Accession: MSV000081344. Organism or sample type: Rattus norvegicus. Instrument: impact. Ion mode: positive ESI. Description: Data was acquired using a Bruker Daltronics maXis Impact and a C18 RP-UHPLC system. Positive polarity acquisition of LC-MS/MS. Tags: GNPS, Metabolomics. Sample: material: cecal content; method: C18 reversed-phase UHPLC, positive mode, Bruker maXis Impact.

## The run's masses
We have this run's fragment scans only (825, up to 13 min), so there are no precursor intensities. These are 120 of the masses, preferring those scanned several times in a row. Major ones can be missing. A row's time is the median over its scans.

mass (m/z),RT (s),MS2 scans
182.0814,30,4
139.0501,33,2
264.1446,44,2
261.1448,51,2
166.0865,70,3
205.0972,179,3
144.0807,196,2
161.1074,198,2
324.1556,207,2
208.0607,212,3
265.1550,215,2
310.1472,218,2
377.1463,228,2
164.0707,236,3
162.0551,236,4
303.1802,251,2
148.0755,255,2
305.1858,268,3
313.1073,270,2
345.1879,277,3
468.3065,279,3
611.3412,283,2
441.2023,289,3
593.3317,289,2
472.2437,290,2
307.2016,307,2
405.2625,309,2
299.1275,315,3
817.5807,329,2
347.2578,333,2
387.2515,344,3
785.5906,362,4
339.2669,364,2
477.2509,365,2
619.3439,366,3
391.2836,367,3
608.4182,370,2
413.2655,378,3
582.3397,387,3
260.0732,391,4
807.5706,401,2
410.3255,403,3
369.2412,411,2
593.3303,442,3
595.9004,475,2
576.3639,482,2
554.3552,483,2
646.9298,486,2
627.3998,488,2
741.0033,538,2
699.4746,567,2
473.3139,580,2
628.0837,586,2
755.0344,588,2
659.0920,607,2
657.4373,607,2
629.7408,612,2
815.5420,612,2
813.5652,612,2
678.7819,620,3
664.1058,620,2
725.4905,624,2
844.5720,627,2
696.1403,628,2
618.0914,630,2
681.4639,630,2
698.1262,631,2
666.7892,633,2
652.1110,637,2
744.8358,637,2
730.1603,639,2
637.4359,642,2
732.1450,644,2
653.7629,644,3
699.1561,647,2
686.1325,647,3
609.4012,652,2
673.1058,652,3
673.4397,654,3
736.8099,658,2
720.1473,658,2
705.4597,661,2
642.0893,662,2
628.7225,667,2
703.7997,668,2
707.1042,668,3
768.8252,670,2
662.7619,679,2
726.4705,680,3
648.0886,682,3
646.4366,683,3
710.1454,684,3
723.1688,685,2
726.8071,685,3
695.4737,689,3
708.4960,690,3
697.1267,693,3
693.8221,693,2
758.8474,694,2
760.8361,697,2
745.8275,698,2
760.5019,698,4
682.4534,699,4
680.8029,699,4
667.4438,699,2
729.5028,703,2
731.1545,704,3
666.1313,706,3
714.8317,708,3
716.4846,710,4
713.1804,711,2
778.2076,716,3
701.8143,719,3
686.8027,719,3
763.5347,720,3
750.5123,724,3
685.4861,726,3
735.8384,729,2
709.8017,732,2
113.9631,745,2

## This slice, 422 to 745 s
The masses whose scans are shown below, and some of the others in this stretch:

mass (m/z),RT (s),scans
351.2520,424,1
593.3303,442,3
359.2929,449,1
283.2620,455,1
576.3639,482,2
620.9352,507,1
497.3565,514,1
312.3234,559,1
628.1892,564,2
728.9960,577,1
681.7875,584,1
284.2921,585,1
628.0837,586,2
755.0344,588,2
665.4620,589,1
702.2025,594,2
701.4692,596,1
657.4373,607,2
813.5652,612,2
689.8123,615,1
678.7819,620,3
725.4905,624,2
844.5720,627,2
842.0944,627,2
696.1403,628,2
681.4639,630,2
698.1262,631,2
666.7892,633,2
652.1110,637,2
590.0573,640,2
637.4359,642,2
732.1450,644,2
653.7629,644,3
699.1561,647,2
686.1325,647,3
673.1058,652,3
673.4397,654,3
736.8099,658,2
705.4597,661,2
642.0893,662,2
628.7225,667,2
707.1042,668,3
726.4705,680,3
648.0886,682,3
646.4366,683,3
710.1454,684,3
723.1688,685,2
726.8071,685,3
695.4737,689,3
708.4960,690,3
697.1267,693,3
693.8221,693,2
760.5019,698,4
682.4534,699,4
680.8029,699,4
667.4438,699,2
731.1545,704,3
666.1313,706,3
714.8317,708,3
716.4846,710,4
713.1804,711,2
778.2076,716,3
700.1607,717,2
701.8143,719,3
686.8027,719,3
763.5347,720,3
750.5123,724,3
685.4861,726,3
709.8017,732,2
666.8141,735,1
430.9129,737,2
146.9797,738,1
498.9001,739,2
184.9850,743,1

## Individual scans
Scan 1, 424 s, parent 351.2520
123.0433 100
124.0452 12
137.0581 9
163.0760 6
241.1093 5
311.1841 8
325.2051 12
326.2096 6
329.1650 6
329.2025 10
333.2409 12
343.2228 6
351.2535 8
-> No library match. Formula candidates: C21H35O4+ 0.79. The first would be C21H34O4 as [M+H]+. Under C21H35O4+: assigned ions: 333.2409 C21H33O3+, 123.0433 C7H7O2+. Neutral losses: H2O to 333.2409.

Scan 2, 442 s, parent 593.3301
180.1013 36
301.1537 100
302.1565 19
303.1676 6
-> Composition C33H45N4O6+; not identified further. (p = 1.00).
Annotated peaks: m/z 180.1013 C10H14NO2+ | m/z 301.1537 C17H21N2O3+ | m/z 303.1676 C17H23N2O3+

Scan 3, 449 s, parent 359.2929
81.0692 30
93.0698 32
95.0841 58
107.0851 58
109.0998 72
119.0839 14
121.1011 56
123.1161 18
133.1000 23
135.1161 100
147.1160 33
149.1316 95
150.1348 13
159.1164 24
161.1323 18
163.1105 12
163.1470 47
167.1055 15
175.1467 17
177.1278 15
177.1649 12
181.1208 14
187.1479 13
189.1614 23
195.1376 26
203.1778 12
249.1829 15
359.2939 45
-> Composition C24H39O2+; not identified further. (p = 1.00). Class: Steroids and steroid derivatives.
Annotated peaks: m/z 81.0692 C6H9+ | m/z 93.0698 C7H9+ | m/z 107.0851 C8H11+ | m/z 109.0998 C8H13+ | m/z 121.1011 C9H13+ | m/z 123.1161 C9H15+ | m/z 133.1000 C10H13+ | m/z 135.1161 C10H15+ | m/z 147.1160 C11H15+ | m/z 149.1316 C11H17+ | m/z 159.1164 C12H15+ | m/z 161.1323 C12H17+ (C12H22O2 lost) | m/z 163.1105 C11H15O+ (C13H24O lost) | m/z 163.1470 C12H19+ (C12H20O2 lost) | m/z 167.1055 C10H15O2+ (C14H24 lost) | m/z 175.1467 C13H19+ (C11H20O2 lost) | m/z 177.1278 C12H17O+ (C12H22O lost) | m/z 181.1208 C11H17O2+ (C13H22 lost) | m/z 187.1479 C14H19+ (C10H20O2 lost) | m/z 195.1376 C12H19O2+ (C12H20 lost) | m/z 203.1778 C15H23+ (C9H16O2 lost) | m/z 249.1829 C16H25O2+ (C8H14 lost) | m/z 359.2939 precursor

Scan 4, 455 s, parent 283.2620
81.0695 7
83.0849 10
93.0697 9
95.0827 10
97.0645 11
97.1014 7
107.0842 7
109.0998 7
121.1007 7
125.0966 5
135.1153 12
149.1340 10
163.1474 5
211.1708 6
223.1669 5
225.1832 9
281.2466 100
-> Composition C18H35O2+; not identified further.

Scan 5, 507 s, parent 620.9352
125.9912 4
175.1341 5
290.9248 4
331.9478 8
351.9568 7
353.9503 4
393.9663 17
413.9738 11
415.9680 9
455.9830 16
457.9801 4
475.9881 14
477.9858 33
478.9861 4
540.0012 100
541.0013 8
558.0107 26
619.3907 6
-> Reads as inorganic or metal-containing ion. (p = 0.80)

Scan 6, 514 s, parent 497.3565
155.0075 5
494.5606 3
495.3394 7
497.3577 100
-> Ion formula probably C30H50NaO4+. A better scan would help confirm this.

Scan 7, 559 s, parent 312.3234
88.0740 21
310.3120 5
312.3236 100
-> Ion formula probably C20H42NO+. A better scan would help confirm this.

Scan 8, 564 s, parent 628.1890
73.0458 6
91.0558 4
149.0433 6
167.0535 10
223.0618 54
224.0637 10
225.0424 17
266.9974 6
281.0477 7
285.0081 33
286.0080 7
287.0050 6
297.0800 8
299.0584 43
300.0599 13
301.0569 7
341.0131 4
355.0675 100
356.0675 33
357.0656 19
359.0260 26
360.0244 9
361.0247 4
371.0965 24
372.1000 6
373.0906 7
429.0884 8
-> Reads as siloxane background ion. (p = 0.95)

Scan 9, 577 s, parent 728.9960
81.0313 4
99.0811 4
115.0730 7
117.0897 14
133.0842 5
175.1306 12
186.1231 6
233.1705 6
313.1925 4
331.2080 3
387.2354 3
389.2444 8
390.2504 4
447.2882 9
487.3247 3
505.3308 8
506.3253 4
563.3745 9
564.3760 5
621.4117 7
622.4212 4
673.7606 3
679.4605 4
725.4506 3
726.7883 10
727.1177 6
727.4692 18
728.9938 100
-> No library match. No formula scored well. Small ions: 99.0811 C6H11O+.

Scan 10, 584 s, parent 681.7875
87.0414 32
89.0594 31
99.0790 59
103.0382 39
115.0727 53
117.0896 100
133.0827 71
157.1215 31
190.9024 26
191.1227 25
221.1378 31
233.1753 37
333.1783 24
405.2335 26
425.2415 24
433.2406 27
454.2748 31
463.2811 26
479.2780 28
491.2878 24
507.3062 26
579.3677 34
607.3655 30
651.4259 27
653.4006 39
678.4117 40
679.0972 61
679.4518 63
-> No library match. No formula scored well. Small ions: 103.0382 C4H7O3+, 89.0594 C4H9O2+.

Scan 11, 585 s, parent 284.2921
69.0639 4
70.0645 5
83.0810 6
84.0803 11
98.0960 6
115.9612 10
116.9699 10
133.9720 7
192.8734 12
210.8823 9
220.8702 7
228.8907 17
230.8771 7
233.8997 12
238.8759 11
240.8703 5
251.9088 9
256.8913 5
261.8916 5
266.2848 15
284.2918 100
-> C18H38NO+; most likely C18H37NO as [M+H]+. No structure assigned.

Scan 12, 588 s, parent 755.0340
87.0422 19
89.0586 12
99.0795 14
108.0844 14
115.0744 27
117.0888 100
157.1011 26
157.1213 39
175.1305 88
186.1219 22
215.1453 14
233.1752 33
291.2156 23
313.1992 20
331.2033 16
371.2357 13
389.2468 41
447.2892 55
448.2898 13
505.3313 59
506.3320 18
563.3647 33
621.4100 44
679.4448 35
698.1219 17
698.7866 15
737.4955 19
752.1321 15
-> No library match. No formula scored well. Small ions: 157.1011 C12H13+, 89.0586 C4H9O2+.

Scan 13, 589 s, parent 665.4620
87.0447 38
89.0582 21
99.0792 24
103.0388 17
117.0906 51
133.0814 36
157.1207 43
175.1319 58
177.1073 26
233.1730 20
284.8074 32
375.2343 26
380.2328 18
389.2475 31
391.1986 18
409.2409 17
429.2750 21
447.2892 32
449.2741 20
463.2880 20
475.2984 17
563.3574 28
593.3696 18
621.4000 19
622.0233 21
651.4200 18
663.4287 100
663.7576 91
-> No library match. No formula scored well. Small ions: 103.0388 C4H7O3+, 87.0447 C4H7O2+.

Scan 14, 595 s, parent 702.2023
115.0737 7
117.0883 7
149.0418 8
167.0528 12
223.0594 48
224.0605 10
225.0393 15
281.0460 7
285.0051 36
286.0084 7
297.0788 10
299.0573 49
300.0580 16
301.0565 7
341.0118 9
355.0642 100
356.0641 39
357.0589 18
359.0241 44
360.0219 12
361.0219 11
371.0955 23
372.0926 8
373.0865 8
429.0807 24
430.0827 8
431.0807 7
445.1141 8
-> Reads as siloxane background ion. (p = 0.95)

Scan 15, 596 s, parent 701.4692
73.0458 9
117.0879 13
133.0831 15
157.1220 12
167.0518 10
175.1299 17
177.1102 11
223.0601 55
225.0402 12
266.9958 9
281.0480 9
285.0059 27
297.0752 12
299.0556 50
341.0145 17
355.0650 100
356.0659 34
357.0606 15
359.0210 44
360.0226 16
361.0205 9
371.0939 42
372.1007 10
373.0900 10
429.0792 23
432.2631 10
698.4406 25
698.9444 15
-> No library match. No formula scored well. Small ions: 157.1220 C9H17O2+.

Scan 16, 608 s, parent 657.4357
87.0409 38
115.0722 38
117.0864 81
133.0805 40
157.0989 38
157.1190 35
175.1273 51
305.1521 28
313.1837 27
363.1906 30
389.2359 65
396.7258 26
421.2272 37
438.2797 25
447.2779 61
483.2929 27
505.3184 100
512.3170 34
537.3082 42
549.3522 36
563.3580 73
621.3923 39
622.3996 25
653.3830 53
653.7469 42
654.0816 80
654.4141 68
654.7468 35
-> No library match. No formula scored well. Neutral losses: H2O + NH3 to 622.3996.

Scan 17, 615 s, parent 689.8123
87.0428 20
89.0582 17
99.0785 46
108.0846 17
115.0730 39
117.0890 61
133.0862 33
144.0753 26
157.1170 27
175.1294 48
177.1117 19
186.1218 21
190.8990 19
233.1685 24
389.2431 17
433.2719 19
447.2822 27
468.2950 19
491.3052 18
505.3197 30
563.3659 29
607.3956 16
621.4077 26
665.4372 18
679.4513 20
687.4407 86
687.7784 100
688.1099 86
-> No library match. No formula scored well. Small ions: 144.0753 C5H10N3O2+, 133.0862 C6H13O3+, 87.0428 C4H7O2+.

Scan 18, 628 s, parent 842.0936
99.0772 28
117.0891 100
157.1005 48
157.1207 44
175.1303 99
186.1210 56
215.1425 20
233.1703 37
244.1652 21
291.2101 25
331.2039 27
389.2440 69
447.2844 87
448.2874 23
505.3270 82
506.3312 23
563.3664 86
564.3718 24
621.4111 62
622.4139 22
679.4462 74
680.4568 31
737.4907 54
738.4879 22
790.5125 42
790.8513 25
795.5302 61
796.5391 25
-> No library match. No formula scored well. Small ions: 157.1005 C12H13+.

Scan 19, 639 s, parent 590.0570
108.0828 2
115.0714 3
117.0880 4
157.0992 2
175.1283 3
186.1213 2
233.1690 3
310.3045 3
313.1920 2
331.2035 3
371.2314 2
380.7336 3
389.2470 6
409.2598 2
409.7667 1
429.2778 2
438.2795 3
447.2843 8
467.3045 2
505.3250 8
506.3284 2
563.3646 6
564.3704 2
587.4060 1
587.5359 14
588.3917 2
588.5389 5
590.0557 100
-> Reads as inorganic or metal-containing ion. A better scan would help confirm this. (p = 0.76)

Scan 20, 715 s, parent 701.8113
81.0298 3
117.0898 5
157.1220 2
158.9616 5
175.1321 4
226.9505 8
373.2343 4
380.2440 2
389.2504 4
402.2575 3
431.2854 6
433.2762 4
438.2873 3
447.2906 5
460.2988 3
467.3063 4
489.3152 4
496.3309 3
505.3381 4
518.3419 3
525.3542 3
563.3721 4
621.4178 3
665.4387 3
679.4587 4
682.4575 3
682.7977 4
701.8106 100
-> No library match. No formula scored well. Small ions: 157.1220 C9H17O2+.

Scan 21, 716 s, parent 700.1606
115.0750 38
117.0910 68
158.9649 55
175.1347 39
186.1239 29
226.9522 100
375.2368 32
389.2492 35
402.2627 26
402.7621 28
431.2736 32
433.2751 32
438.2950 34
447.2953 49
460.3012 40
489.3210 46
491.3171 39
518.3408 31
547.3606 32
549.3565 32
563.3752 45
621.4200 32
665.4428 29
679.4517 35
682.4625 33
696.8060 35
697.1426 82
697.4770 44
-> C34H39BrF3KNO4+ fits the precursor's mass; [M+K]+ of C34H39BrF3NO4. Structure not assigned.
Annotated peaks: m/z 115.0750 C6H11O2+ | m/z 117.0910 C6H13O2+ | m/z 158.9649 C4H2F2KO2+ | m/z 402.2627 C24H36NO4+ | m/z 438.2950 C29H38F2N+ | m/z 460.3012 C31H39FNO+

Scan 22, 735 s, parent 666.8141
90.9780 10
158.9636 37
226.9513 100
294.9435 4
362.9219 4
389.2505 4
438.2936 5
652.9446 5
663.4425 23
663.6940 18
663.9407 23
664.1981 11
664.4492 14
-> Reads as inorganic or metal-containing ion. (p = 0.80)

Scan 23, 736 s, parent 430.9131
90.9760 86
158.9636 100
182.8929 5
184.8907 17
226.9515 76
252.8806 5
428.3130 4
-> Reads as salt cluster ion. (p = 0.84)

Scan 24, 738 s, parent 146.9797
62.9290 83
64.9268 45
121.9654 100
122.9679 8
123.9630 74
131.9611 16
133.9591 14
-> Reads as inorganic or metal-containing ion. (p = 0.80)

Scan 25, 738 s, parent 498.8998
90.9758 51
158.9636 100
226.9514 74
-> Reads as salt cluster ion. (p = 0.96)

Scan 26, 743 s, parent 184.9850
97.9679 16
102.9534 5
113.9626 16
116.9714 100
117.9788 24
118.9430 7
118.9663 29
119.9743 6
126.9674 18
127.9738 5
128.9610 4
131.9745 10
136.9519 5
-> Reads as inorganic or metal-containing ion. (p = 0.80)

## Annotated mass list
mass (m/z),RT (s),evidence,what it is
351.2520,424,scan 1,unassigned
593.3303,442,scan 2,C33H45N4O6+
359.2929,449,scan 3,C24H39O2+
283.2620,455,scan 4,probably C18H35O2+
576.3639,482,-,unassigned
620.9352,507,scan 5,probably an inorganic or metal-containing ion
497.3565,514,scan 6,tentatively C30H50NaO4+
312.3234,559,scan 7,tentatively C20H42NO+
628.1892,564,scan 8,probably a siloxane background ion
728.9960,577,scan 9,unassigned
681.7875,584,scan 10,unassigned
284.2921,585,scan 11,probably C18H37NO [M+H]+
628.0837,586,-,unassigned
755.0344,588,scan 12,unassigned
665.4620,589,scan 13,unassigned
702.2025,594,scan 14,probably a siloxane background ion
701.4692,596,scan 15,unassigned
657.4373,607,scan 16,unassigned
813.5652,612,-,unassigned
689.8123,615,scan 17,unassigned
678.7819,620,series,"probably an ethoxylated polymer, one of a series 44.026 Da apart in neutral mass"
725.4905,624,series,"probably an ethoxylated polymer, one of a series 44.026 Da apart in neutral mass"
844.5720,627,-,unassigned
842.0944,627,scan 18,unassigned
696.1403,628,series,"probably an ethoxylated polymer, one of a series 44.026 Da apart in neutral mass"
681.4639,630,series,"probably an ethoxylated polymer, one of a series 44.026 Da apart in neutral mass"
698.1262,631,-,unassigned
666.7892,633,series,"probably an ethoxylated polymer, one of a series 44.026 Da apart in neutral mass"
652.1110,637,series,"probably an ethoxylated polymer, one of a series 44.026 Da apart in neutral mass"
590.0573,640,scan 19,probably an inorganic or metal-containing ion
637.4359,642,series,"probably an ethoxylated polymer, one of a series 44.026 Da apart in neutral mass"
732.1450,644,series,"probably an ethoxylated polymer, one of a series 44.026 Da apart in neutral mass"
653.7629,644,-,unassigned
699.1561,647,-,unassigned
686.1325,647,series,"probably an ethoxylated polymer, one of a series 44.026 Da apart in neutral mass"
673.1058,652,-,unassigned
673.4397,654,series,"probably an ethoxylated polymer, one of a series 44.026 Da apart in neutral mass"
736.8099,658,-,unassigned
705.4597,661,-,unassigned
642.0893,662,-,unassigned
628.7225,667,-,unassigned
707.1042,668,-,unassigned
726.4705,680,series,"probably an ethoxylated polymer, one of a series 44.026 Da apart in neutral mass"
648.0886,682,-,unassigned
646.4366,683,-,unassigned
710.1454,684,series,"probably an ethoxylated polymer, one of a series 44.026 Da apart in neutral mass"
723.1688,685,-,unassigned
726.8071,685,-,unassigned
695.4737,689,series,"probably an ethoxylated polymer, one of a series 44.026 Da apart in neutral mass"
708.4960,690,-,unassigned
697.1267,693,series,"probably an ethoxylated polymer, one of a series 44.026 Da apart in neutral mass"
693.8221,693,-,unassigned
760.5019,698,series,"probably an ethoxylated polymer, one of a series 44.026 Da apart in neutral mass"
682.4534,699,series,"probably an ethoxylated polymer, one of a series 44.026 Da apart in neutral mass"
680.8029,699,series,"probably an ethoxylated polymer, one of a series 44.026 Da apart in neutral mass"
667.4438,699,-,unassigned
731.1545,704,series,"probably an ethoxylated polymer, one of a series 44.026 Da apart in neutral mass"
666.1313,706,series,"probably an ethoxylated polymer, one of a series 44.026 Da apart in neutral mass"
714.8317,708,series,"probably an ethoxylated polymer, one of a series 44.026 Da apart in neutral mass"
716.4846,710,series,"probably an ethoxylated polymer, one of a series 44.026 Da apart in neutral mass"
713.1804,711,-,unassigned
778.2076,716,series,"probably an ethoxylated polymer, one of a series 44.026 Da apart in neutral mass"
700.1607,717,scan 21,"probably C34H39BrF3NO4 [M+K]+, in a PEG-type series, so probably a contaminant"
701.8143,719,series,"probably an ethoxylated polymer, one of a series 44.026 Da apart in neutral mass"
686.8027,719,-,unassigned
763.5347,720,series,"probably an ethoxylated polymer, one of a series 44.026 Da apart in neutral mass"
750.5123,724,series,"probably an ethoxylated polymer, one of a series 44.026 Da apart in neutral mass"
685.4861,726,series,"probably an ethoxylated polymer, one of a series 44.026 Da apart in neutral mass"
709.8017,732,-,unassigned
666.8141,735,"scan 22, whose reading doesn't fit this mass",unassigned
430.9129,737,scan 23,probably a salt cluster ion
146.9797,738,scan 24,probably an inorganic or metal-containing ion
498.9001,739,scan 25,probably a salt cluster ion
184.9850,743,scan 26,probably an inorganic or metal-containing ion